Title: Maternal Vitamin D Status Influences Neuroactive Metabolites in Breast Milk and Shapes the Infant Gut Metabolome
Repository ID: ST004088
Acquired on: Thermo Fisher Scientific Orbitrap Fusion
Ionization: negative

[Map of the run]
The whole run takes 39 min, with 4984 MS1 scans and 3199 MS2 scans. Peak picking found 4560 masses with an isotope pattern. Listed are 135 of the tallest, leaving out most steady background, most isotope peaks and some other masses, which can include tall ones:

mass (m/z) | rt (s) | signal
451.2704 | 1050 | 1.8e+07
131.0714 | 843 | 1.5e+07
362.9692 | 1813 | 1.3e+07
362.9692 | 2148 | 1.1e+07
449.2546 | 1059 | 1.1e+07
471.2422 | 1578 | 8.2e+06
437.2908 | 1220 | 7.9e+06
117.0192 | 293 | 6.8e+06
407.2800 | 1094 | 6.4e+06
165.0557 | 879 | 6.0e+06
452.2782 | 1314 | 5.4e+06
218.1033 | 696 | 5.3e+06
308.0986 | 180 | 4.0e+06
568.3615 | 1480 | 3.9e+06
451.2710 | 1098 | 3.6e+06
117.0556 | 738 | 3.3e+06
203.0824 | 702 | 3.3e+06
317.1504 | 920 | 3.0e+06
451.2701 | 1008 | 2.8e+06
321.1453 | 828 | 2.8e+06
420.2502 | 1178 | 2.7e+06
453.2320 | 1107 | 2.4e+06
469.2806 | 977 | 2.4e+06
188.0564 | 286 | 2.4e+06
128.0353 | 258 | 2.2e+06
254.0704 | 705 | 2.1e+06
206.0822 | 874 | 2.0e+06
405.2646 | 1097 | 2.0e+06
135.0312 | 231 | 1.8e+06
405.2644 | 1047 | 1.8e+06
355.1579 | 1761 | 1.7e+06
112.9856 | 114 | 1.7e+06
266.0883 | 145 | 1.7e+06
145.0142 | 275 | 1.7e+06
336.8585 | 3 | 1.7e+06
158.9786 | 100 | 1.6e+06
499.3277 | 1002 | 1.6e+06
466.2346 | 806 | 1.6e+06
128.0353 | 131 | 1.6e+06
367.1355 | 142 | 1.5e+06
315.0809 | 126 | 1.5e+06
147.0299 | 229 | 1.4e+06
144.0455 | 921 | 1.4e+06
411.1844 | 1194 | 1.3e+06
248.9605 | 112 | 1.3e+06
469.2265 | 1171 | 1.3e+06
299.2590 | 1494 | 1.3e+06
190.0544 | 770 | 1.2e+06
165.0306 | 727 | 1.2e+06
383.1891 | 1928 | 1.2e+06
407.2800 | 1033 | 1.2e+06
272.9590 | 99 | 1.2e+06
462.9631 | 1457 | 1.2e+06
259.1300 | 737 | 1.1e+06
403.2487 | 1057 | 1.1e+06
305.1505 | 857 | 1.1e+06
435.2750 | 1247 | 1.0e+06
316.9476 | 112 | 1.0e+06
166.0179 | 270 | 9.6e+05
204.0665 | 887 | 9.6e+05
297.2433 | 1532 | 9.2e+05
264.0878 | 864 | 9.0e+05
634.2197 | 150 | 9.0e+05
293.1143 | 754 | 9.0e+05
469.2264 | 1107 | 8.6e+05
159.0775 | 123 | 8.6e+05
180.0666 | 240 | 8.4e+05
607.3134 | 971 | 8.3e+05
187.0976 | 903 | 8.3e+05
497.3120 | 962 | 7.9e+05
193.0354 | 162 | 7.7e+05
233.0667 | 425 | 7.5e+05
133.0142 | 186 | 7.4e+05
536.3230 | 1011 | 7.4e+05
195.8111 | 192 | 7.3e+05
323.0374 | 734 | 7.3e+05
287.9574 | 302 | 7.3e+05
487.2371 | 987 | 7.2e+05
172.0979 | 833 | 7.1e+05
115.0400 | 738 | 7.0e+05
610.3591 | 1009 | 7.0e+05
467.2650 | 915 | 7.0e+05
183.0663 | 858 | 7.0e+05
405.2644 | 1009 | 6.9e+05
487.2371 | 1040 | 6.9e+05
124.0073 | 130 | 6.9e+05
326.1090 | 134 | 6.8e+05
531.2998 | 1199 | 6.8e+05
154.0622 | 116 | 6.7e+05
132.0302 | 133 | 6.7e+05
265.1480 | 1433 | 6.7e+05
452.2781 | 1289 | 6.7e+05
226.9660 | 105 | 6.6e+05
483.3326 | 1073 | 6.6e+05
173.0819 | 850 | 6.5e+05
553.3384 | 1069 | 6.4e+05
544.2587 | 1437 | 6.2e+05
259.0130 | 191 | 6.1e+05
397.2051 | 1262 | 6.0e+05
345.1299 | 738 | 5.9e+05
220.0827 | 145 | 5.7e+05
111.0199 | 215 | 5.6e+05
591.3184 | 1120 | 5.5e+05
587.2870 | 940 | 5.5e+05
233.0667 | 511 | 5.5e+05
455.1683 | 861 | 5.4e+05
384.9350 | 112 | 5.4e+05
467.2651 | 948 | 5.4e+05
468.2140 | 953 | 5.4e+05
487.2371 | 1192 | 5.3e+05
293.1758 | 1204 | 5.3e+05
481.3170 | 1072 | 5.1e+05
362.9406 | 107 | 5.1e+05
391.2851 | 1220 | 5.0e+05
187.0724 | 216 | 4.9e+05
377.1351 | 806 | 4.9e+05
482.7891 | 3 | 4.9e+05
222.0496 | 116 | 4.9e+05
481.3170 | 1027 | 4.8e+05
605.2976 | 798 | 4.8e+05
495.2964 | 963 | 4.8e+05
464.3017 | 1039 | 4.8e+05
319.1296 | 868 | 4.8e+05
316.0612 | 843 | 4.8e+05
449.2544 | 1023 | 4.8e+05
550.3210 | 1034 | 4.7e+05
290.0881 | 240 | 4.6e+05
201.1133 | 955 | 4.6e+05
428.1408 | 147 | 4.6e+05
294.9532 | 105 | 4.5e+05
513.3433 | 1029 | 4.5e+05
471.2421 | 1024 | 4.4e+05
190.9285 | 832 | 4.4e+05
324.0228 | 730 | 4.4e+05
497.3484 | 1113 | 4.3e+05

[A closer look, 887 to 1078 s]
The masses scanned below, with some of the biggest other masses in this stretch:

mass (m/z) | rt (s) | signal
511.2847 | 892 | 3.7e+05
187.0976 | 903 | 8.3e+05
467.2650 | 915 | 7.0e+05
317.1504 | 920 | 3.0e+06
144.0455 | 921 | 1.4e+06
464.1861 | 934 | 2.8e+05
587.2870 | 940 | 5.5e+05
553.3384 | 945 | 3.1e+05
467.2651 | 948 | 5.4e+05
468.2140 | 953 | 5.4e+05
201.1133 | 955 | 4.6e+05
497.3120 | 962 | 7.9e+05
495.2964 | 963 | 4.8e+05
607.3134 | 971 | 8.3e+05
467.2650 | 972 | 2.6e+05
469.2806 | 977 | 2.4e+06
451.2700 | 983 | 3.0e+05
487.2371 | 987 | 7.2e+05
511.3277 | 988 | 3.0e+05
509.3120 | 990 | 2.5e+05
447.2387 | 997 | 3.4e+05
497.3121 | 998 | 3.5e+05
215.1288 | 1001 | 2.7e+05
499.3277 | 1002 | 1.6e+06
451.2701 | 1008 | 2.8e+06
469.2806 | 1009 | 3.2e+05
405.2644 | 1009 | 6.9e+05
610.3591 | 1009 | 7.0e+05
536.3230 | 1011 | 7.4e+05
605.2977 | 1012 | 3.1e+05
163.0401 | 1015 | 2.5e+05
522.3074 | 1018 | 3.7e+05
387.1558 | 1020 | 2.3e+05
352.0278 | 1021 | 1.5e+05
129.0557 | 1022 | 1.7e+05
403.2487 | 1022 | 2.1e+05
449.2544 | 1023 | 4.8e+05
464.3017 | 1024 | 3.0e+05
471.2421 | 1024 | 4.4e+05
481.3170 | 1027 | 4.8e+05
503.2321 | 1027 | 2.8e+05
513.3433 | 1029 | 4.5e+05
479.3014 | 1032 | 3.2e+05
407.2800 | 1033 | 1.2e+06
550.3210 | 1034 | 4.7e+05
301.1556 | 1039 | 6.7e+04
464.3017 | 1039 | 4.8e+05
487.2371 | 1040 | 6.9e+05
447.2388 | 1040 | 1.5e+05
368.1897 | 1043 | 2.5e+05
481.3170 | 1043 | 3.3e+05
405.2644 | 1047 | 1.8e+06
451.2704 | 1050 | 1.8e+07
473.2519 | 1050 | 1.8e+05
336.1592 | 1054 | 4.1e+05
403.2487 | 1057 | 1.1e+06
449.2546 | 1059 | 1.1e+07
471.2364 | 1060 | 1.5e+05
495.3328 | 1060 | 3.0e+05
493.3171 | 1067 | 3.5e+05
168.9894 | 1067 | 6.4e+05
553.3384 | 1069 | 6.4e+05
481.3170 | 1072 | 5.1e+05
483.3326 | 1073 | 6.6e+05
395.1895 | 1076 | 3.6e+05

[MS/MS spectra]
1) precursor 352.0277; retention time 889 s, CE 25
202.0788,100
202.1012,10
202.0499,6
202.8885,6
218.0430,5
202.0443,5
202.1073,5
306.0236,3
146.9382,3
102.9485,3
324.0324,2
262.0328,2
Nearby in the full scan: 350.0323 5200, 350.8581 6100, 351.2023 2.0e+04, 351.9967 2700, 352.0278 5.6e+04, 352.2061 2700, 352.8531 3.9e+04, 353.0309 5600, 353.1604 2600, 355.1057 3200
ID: Formula candidates: C18H10NO5S- 0.12. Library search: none.

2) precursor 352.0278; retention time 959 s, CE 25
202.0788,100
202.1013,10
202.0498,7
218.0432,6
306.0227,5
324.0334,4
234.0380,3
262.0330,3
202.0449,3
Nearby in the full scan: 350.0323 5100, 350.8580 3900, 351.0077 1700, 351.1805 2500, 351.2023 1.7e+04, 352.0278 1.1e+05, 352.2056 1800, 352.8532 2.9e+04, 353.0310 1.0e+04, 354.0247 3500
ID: Formula candidates: C18H10NO5S- 0.09. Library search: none.

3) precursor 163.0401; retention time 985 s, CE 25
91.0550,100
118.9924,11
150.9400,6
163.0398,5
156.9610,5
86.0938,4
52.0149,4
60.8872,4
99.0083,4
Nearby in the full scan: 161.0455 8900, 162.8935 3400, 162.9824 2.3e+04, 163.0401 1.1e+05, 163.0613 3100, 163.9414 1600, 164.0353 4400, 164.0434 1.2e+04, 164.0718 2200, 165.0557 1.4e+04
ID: C9H7O3-; most likely C9H8O3 as [M-H]-. No structure assigned.
Possible structures for C9H8O3 [M-H]- (probability): Phenylpyruvic acid, O=C(O)C(=O)Cc1ccccc1: 0.16; other: 0.84
Peak assignments: 163.0398: precursor; 91.0550: C7H7- (loss of C2O3)

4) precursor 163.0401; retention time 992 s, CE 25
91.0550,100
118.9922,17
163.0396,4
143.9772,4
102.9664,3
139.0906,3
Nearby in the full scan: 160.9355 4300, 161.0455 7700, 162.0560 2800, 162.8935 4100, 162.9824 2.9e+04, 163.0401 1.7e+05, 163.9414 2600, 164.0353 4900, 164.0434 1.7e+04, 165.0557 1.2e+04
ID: C9H7O3-; most likely C9H8O3 as [M-H]-. No structure assigned.
Possible structures for C9H8O3 [M-H]- (probability): Phenylpyruvic acid, O=C(O)C(=O)Cc1ccccc1: 0.36; other: 0.64
Peak assignments: 163.0396: precursor; 91.0550: C7H7- (loss of C2O3)

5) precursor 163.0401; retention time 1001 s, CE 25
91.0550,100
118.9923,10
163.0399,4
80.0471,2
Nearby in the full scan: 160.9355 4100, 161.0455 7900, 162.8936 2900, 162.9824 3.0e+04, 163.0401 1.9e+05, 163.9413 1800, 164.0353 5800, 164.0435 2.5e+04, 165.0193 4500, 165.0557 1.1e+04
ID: C9H7O3-; most likely C9H8O3 as [M-H]-. No structure assigned.
Possible structures for C9H8O3 [M-H]- (probability): Phenylpyruvic acid, O=C(O)C(=O)Cc1ccccc1: 0.16; 4-oxatricyclo[5.2.1.02,6]dec-1-ene-3,5-dione, O=C1OC(=O)C2C1=C1CCC2C1: 0.03; other: 0.81
Peak assignments: 163.0399: precursor; 91.0550: C7H7- (loss of C2O3)

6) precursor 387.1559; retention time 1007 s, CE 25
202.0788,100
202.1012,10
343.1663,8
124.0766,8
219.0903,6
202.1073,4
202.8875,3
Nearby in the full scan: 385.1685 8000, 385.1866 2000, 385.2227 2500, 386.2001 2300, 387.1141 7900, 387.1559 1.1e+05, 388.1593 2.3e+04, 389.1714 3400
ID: Formula C20H24N2O6 ([M-H]-), rings plus double bonds: 10. No structure assigned.
Peak assignments: 343.1663: C19H23N2O4- (loss of CO2); 124.0766: C7H10NO-

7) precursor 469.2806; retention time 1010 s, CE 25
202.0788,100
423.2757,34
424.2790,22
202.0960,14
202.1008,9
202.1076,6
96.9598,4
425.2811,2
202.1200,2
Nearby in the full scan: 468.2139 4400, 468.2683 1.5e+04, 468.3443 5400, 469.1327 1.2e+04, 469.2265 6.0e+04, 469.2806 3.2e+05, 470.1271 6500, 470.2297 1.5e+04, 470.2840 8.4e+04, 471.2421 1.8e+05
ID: Composition C25H41O8-; not identified further.

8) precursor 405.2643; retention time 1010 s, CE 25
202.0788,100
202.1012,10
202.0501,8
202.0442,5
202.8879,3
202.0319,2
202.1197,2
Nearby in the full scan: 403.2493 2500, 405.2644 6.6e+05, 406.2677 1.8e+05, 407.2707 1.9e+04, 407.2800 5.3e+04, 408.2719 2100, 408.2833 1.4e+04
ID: C24H37O5-; most likely C24H38O5 as [M-H]-. No structure assigned.
Possible structures for C24H38O5 [M-H]- (probability): 7-Ketodeoxycholic acid, CC(CCC(=O)O)C1CCC2C3C(=O)CC4CC(O)CCC4(C)C3CC(O)C12C: 0.18; other: 0.82

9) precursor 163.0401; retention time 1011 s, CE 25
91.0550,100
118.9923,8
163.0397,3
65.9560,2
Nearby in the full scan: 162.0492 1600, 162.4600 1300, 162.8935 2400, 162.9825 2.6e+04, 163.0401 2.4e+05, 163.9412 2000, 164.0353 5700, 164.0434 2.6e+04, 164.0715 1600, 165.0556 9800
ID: C9H7O3-; most likely C9H8O3 as [M-H]-. No structure assigned.
Possible structures for C9H8O3 [M-H]- (probability): Phenylpyruvic acid, O=C(O)C(=O)Cc1ccccc1: 0.16; other: 0.84
Peak assignments: 163.0397: precursor; 91.0550: C7H7- (loss of C2O3)

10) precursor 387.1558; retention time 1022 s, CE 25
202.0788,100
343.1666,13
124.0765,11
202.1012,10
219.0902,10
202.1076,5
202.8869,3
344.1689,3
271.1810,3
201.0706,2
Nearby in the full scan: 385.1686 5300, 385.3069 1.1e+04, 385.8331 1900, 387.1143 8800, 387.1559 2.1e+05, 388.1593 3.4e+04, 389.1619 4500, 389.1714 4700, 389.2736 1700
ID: Formula candidates: C20H23N2O6- 0.79. If right, neutral C20H24N2O6, [M-H]-. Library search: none.

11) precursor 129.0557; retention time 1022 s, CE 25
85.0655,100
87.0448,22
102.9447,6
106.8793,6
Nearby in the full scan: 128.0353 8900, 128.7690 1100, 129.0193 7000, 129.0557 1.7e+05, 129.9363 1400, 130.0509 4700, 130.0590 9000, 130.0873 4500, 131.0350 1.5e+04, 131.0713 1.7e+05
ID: C6H9O3-; most likely C6H10O3 as [M-H]-. No structure assigned.
Peak assignments: 87.0448: C4H7O2- (loss of C2H2O); 85.0655: C5H9O- (loss of CO2)

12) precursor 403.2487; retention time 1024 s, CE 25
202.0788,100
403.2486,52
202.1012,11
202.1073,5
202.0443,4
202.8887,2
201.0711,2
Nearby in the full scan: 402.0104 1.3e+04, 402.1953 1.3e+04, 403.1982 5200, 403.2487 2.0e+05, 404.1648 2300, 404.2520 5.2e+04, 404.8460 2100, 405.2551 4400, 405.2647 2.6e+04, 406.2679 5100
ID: Formula candidates: C24H35O5- 0.89. If right, neutral C24H36O5, [M-H]-. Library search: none.

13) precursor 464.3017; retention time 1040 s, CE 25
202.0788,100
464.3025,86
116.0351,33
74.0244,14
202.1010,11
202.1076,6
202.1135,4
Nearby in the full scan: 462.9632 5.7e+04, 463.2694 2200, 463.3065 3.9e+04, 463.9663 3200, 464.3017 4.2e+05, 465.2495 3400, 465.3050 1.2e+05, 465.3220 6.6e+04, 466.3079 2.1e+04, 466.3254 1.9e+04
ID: Formula C26H43NO6 ([M-H]-), rings plus double bonds: 6. No structure assigned.
Peak assignments: 464.3025: precursor; 116.0351: C4H6NO3-; 74.0244: C2H4NO2-

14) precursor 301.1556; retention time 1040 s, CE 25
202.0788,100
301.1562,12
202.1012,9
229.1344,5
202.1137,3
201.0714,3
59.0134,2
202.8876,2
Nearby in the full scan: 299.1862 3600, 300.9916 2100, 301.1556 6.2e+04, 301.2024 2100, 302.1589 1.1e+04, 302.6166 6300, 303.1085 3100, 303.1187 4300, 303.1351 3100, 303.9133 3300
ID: Formula candidates: C17H21N2O3- 0.93. If right, neutral C17H22N2O3, [M-H]-. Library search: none.

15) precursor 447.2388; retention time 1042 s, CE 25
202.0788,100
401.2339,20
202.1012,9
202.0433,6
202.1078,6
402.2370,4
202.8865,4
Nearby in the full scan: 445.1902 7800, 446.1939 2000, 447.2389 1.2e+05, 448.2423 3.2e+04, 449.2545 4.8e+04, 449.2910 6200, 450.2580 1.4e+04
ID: Tentative composition C25H35O7-.

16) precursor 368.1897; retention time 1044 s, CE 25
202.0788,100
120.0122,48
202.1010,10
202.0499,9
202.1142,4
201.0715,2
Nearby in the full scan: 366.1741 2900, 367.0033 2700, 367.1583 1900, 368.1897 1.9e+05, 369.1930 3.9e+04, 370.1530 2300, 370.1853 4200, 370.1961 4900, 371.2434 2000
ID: Formula candidates: C19H30NO4S- 0.71. If right, neutral C19H31NO4S, [M-H]-. If C19H30NO4S-: peaks explained: 202.0499 C11H8NO3-, 120.0122 C3H6NO2S-. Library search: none.

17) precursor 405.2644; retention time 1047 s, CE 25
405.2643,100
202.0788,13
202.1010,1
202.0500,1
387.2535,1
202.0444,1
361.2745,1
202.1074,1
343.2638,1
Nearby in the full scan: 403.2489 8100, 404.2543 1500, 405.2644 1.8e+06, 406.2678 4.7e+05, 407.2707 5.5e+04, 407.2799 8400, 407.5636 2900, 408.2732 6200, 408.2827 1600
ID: Composition C24H37O5-; not identified further.
Peak assignments: 405.2643: precursor; 387.2535: C24H35O4- (loss of H2O); 361.2745: C23H37O3- (loss of CO2); 343.2638: C23H35O2- (loss of CH2O3)

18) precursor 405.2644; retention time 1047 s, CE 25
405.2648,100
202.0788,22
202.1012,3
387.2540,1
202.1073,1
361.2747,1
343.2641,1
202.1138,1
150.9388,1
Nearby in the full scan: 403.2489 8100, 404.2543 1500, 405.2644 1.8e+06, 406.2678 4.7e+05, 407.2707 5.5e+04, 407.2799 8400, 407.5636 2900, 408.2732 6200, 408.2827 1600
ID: Composition C24H37O5-; not identified further.
Peak assignments: 405.2648: precursor; 387.2540: C24H35O4- (loss of H2O); 361.2747: C23H37O3- (loss of CO2)

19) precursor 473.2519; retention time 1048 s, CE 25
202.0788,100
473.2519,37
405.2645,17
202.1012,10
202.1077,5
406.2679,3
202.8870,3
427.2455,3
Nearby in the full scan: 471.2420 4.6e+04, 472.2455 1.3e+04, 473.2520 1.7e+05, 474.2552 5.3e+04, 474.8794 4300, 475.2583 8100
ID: Elutes with scan 17, and together they fit one molecule, C24H38O5, as [M-H]- there and [M-H+HCOONa]- here. The ion is then C25H38NaO7-.
Peak assignments: 473.2519: precursor; 405.2645: C24H37O5- (loss of CHNaO2)

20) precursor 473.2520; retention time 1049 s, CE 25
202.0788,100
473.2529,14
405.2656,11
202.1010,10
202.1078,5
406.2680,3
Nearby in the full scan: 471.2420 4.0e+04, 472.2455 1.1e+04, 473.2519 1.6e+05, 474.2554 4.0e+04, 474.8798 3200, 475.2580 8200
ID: Appears at about the same time as scan 17, and the two masses fit one molecule, C24H38O5, as [M-H]- there and [M-H+HCOONa]- here. The ion is then C25H38NaO7-.

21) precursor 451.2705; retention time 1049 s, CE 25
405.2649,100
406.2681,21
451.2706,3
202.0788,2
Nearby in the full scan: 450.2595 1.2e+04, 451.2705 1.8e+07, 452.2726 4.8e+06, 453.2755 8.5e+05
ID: Appears at about the same time as scan 17, and the two masses fit one molecule, C24H38O5, as [M-H]- there and [M+HCOO]- here. That would make the ion C25H39O7-.
Peak assignments: 451.2706: precursor; 405.2649: C24H37O5- (loss of CH2O2)

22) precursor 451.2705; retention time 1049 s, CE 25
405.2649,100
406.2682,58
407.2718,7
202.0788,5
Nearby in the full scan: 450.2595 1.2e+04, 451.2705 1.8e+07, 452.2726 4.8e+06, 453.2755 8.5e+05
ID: Elutes with scan 17, and the two masses fit one molecule, C24H38O5, as [M-H]- there and [M+HCOO]- here. The ion is then C25H39O7-.
Peak assignments: 405.2649: C24H37O5- (loss of CH2O2)

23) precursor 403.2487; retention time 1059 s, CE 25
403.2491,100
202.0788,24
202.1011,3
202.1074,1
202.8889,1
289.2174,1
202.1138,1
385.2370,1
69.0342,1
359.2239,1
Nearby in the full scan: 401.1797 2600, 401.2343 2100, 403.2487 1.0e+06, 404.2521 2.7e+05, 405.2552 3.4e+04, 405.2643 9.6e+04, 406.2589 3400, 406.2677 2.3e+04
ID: C24H35O5-; most likely C24H36O5 as [M-H]-. No structure assigned. This ion alone may not settle the call.

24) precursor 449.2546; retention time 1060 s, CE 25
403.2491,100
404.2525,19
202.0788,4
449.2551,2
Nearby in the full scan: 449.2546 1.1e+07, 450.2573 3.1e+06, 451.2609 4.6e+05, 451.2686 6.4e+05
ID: Elutes with scan 23, and the two masses fit one molecule, C24H36O5, as [M-H]- there and [M+HCOO]- here. So this ion is probably C25H37O7-.
Peak assignments: 449.2551: precursor; 403.2491: C24H35O5- (loss of CH2O2)

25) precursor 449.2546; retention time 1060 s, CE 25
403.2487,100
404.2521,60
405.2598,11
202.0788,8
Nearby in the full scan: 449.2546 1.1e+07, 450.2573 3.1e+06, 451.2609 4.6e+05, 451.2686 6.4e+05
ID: Comes out with scan 23, and the two masses fit one molecule, C24H36O5, as [M-H]- there and [M+HCOO]- here. So this ion is probably C25H37O7-.
Peak assignments: 403.2487: C24H35O5- (loss of CH2O2)

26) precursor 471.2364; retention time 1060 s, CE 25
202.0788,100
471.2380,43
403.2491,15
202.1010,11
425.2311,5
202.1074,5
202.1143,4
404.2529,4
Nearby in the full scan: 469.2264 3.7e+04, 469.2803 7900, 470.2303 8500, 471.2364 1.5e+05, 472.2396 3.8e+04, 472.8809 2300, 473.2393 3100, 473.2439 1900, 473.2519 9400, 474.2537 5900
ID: Composition C25H36NaO7-; not identified further. This ion alone may not settle the call.
Peak assignments: 471.2380: precursor; 425.2311: C24H34NaO5- (loss of CH2O2); 403.2491: C24H35O5- (loss of CHNaO2)

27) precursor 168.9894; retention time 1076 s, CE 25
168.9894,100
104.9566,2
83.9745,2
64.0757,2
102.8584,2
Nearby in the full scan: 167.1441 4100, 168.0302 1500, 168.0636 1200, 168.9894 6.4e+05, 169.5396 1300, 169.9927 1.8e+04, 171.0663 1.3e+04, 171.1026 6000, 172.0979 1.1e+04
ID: Reads as inorganic or metal-containing ion.

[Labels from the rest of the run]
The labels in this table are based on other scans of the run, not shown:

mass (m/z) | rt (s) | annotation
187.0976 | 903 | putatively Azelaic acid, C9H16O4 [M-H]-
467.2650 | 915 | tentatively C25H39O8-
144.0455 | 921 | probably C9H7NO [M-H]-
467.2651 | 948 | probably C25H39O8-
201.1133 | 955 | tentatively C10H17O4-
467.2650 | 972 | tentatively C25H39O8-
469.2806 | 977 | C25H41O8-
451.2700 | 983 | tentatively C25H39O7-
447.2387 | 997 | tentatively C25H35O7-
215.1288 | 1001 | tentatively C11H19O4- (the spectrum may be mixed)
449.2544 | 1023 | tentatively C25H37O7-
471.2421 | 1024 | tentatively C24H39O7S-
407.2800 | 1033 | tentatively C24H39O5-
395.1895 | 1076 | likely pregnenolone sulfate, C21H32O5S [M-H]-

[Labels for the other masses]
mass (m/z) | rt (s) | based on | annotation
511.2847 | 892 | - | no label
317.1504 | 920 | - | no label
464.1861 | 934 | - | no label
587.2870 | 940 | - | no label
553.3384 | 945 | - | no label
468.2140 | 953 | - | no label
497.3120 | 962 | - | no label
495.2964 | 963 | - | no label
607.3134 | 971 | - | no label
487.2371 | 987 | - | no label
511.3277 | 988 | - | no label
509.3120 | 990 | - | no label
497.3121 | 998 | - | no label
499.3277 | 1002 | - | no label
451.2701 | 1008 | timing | probably [M+HCOO]- of the molecule that gives 405.2644 (C24H38O5)
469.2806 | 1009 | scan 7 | C25H41O8-
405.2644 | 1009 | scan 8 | probably C24H38O5 [M-H]-
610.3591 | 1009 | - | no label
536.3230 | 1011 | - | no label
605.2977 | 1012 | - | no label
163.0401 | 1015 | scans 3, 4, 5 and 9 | probably C9H8O3 [M-H]-
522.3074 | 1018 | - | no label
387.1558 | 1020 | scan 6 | probably C20H24N2O6 [M-H]-
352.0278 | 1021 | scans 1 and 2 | no label
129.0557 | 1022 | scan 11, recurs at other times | probably C6H10O3 [M-H]- (perhaps background, or a peak's tail)
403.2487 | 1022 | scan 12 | no label
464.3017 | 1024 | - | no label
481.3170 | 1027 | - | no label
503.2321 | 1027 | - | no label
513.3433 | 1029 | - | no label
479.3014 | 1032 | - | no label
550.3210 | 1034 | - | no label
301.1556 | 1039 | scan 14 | no label
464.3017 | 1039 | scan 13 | probably C26H43NO6 [M-H]-
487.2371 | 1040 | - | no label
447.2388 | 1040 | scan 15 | tentatively C25H35O7-
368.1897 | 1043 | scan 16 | no label
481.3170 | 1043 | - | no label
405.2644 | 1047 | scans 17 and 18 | C24H37O5-, which with 451.2704 and 473.2519 fits [M-H]- of C24H38O5
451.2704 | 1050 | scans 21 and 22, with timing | probably [M+HCOO]- of the molecule that gives 405.2644 (C24H38O5)
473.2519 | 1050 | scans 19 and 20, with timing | probably [M-H+HCOONa]- of the molecule that gives 405.2644 (C24H38O5)
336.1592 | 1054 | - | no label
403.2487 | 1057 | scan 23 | probably C24H36O5 [M-H]-
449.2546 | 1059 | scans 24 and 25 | C25H37O7-
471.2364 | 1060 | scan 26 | probably C25H36NaO7-
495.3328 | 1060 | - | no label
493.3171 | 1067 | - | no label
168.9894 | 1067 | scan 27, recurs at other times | probably an inorganic or metal-containing ion (perhaps background, or a peak's tail)
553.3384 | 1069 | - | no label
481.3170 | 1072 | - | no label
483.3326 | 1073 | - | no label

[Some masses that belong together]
- At 1009 s, 2 masses probably come from one molecule, C24H38O5: 405.2644 [M-H]- and 451.2701 [M+HCOO]-.
- At 1047 s, 3 masses probably come from one molecule, C24H38O5: 405.2644 [M-H]-, 451.2704 [M+HCOO]- and 473.2519 [M-H+HCOONa]-.